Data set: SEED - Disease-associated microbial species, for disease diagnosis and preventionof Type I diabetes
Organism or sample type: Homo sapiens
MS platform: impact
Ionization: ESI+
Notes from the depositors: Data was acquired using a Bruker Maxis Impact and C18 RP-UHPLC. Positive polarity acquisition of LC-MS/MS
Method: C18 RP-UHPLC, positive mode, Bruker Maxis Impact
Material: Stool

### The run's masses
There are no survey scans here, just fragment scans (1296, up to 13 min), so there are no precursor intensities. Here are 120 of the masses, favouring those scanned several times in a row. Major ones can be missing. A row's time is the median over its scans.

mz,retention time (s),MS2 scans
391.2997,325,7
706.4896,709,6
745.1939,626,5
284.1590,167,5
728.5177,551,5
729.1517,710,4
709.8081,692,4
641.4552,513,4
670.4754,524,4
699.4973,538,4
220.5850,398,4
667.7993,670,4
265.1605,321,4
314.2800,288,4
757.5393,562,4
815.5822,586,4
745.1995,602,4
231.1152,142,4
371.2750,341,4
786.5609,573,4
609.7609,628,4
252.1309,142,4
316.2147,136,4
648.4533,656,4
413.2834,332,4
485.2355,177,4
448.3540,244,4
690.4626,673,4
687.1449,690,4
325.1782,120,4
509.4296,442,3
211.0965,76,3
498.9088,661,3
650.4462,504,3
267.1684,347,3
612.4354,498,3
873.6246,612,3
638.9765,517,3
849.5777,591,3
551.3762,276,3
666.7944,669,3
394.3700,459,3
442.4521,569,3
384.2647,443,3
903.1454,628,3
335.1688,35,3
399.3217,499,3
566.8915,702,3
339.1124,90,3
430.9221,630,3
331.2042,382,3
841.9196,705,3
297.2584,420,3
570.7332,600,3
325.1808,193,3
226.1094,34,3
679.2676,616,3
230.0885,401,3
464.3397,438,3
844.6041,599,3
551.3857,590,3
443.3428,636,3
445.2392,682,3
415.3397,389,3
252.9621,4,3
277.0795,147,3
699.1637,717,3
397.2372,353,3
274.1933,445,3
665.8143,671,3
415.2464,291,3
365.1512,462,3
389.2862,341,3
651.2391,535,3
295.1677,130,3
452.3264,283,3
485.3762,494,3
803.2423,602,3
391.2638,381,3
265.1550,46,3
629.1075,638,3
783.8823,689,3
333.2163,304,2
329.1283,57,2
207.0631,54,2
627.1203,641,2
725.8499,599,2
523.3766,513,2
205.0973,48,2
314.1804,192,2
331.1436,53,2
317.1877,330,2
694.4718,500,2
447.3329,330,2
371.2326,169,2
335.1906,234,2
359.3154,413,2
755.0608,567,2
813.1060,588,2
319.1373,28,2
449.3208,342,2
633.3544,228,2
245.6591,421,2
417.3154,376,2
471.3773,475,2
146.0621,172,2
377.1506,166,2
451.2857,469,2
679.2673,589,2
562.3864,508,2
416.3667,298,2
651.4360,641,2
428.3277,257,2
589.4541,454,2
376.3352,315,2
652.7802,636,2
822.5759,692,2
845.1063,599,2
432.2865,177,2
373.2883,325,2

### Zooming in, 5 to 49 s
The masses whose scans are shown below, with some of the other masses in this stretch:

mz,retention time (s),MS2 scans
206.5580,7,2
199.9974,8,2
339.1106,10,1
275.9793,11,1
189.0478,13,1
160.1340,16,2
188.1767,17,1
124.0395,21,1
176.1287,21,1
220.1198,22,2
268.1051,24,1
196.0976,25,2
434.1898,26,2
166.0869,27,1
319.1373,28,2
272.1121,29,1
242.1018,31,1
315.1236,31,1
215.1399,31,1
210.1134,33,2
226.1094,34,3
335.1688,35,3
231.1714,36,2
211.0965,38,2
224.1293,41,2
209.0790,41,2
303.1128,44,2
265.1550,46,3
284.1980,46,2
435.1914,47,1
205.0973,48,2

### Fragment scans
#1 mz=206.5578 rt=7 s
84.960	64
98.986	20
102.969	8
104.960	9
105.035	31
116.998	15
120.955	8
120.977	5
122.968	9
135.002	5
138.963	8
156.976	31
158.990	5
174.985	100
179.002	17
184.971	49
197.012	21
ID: Likely inorganic or metal-containing ion.

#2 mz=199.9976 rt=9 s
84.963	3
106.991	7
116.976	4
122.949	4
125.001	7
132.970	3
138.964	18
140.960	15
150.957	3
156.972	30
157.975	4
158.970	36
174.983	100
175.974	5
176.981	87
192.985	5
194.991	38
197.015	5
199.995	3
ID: Likely inorganic or metal-containing ion.

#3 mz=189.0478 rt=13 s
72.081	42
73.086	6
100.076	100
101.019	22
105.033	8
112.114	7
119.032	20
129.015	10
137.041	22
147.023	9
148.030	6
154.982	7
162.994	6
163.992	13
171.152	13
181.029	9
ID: No confident formula. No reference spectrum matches.

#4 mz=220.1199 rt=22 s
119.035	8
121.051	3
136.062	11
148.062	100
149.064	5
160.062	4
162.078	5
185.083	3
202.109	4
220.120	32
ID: [M+H]+ of C10H13N5O; best candidate, uncertain: Zeatin, CC(=CCNc1nc[nH]c2ncnc1-2)CO.
Ranked candidates for C10H13N5O [M+H]+: Zeatin, CC(=CCNc1nc[nH]c2ncnc1-2)CO (0.58) | 3-ethyl-1-(7H-purin-6-yl)azetidin-3-ol, CCC1(O)CN(c2ncnc3nc[nH]c23)C1 (0.09) | none of these (0.33)

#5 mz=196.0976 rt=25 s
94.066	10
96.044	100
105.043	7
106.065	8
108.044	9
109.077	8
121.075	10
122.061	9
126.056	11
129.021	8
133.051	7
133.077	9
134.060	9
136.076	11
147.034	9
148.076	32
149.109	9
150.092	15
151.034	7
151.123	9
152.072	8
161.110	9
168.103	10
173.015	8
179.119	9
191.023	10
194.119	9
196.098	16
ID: Losses from the precursor: CO to 168.103, CH2O2 to 150.092, C2H4O2 to 136.076. Ion C10H14NO3+, likely [M+H]+ of C10H13NO3; structure open.

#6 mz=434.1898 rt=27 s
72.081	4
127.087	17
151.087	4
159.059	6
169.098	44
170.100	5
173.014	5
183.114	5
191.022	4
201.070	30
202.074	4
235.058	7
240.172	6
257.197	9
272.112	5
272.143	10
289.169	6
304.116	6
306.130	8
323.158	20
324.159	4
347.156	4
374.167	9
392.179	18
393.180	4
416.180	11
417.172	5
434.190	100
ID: Losses from the precursor: H2O to 416.180, C2H2O to 392.179, C2H4O2 to 374.167. Ion C17H32N5O4S2+, likely [M+H]+ of C17H31N5O4S2; structure open. A better scan would help confirm this.

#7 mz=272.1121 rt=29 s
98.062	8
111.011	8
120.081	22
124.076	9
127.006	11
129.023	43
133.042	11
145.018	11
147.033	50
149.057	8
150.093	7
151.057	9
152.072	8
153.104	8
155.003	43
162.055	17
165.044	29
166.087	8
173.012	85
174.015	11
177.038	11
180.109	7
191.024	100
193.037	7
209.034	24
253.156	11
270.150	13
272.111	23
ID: Fragments with one fitting formula: 153.104 C8H13N2O+. Tentative formulas, best first: C12H18NO6+ 0.41. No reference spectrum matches.

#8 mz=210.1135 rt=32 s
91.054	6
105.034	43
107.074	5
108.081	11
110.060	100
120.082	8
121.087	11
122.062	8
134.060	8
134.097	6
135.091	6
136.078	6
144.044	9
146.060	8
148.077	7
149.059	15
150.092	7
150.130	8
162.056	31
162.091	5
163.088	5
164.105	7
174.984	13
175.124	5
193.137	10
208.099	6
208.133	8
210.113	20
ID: Fragments: 110.060 C6H8NO+, 105.034 C7H5O+. Ion C11H16NO3+, likely [M+H]+ of C11H15NO3; structure open.
Ranked candidates for C11H15NO3 [M+H]+: N,N-bis(2-hydroxyethyl)benzamide, O=C(c1ccccc1)N(CCO)CCO (0.06) | p-Lactophenetide, CCOc1ccc(NC(=O)C(C)O)cc1 (0.05) | none of these (0.89)

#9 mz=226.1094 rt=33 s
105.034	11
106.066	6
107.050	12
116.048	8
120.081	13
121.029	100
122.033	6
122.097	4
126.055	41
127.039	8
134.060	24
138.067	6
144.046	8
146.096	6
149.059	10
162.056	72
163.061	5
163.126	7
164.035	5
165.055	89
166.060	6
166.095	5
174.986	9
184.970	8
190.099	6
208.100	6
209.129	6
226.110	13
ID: Fragments: 165.055 C9H9O3+, 162.056 C9H8NO2+, 121.029 C7H5O2+. Ion formula probably C11H16NO4+.

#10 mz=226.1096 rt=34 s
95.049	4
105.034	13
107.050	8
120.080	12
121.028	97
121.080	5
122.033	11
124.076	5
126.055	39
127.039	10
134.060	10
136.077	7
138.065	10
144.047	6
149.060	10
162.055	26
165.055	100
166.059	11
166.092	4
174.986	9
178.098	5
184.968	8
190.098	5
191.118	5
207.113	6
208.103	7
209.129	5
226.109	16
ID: Ion formula probably C11H16NO4+.

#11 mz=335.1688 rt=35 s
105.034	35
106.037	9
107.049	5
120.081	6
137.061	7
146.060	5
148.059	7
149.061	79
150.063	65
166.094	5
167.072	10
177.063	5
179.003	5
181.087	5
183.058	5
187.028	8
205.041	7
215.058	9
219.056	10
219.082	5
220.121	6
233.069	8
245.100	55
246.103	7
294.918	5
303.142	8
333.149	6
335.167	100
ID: Losses from the precursor: CH4O to 303.142. No confident formula. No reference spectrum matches.

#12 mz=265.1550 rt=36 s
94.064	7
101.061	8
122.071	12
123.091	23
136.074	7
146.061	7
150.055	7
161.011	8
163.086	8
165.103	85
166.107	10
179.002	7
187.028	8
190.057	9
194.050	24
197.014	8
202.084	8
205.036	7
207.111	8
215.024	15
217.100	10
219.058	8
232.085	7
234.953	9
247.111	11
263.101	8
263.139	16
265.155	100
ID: Tentative formulas, best first: C14H21N2O3+ 0.23. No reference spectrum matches.

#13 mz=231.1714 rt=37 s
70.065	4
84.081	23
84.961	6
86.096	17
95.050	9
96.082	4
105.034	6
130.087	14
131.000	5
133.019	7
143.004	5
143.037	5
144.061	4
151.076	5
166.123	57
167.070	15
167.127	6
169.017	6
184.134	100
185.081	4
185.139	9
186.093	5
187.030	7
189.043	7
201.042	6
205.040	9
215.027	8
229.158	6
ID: Ion formula probably C11H23N2O3+.

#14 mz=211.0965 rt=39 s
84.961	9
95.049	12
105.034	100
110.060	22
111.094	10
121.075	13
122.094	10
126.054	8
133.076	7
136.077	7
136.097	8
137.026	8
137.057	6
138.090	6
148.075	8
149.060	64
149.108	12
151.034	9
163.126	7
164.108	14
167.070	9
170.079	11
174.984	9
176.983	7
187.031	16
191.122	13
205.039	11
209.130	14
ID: Ion formula probably C11H15O4+.
Ranked candidates for C11H14O4 [M+H]+: 2-(2-Hydroxyethoxy)ethyl benzoate, O=C(OCCOCCO)c1ccccc1 (0.33) | (2-hydroxy-3-methoxypropyl) benzoate, COCC(O)COC(=O)c1ccccc1 (0.03) | 2-(methoxymethoxy)ethyl benzoate, COCOCCOC(=O)c1ccccc1 (0.03) | none of these (0.61)

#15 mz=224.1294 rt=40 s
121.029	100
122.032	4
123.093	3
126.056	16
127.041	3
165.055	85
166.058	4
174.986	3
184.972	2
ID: Losses from the precursor: C3H9N to 165.055. Ion C12H18NO3+, likely [M]+ of C12H18NO3; structure open.
Ranked candidates for C12H18NO3 [M]+: 4-Hydroxybenzoylcholine, C[N+](C)(C)CCOC(=O)c1ccc(O)cc1 (0.30) | none of these (0.70)

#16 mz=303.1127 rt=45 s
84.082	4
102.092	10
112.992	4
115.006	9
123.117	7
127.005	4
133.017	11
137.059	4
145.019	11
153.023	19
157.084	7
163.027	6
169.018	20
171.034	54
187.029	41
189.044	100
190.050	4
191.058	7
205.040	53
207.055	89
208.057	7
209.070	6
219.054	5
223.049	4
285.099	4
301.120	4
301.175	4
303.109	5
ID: Tentative formulas, best first: C16H16FN2O3+ 0.61; C11H19N4O4S+ 0.14. The first would be C16H15FN2O3 as [M+H]+. Assuming C16H16FN2O3+: assigned ions: 223.049 C13H7N2O2+, 209.070 C13H9N2O+. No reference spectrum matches.

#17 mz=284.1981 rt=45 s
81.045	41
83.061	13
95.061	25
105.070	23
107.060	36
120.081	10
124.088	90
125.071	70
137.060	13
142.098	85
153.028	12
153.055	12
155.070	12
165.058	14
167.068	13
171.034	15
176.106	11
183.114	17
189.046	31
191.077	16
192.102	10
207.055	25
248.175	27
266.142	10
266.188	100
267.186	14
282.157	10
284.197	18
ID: Losses from the precursor: H2O to 266.188, 2 H2O to 248.175. Ion C14H26N3O3+, likely [M+H]+ of C14H25N3O3; structure open. A better scan would help confirm this.

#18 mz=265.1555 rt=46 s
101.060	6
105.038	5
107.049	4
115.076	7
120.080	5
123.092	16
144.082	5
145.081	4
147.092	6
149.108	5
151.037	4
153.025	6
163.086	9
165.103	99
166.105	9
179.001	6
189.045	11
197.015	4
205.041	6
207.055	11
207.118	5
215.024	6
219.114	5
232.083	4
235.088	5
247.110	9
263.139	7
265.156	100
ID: Tentative formulas, best first: C14H21N2O3+ 0.28; C12H26O4P+ 0.21. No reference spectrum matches.

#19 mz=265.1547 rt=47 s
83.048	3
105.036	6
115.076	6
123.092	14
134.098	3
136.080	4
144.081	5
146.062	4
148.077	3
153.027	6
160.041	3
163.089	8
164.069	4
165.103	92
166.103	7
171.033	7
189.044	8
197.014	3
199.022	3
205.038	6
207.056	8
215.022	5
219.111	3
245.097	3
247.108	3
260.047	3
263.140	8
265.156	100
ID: Ion formula probably C14H21N2O3+.

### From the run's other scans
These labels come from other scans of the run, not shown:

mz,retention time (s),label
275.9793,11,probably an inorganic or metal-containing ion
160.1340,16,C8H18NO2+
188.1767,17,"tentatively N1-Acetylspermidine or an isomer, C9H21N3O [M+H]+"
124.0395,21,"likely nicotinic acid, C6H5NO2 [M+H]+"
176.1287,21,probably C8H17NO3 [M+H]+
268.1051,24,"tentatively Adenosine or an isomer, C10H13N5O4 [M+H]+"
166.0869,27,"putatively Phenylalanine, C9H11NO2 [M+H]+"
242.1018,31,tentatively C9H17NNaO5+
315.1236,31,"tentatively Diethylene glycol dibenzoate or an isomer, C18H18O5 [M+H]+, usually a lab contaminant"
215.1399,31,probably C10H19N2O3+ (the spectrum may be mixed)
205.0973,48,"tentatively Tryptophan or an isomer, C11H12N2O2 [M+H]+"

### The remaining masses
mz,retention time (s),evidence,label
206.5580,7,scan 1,probably an inorganic or metal-containing ion
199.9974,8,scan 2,probably an inorganic or metal-containing ion
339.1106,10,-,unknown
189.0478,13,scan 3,unknown
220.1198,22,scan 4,"tentatively Zeatin, C10H13N5O [M+H]+"
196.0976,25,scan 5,probably C10H13NO3 [M+H]+
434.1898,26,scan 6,probably C17H31N5O4S2 [M+H]+
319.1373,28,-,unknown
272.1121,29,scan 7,unknown
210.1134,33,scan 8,probably C11H15NO3 [M+H]+
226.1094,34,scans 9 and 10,tentatively C11H16NO4+
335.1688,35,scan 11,unknown
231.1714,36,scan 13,tentatively C11H23N2O3+
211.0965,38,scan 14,tentatively C11H15O4+
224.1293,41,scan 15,probably C12H18NO3 [M]+
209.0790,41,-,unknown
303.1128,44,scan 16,unknown
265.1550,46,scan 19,tentatively C14H21N2O3+
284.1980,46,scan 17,probably C14H25N3O3 [M+H]+
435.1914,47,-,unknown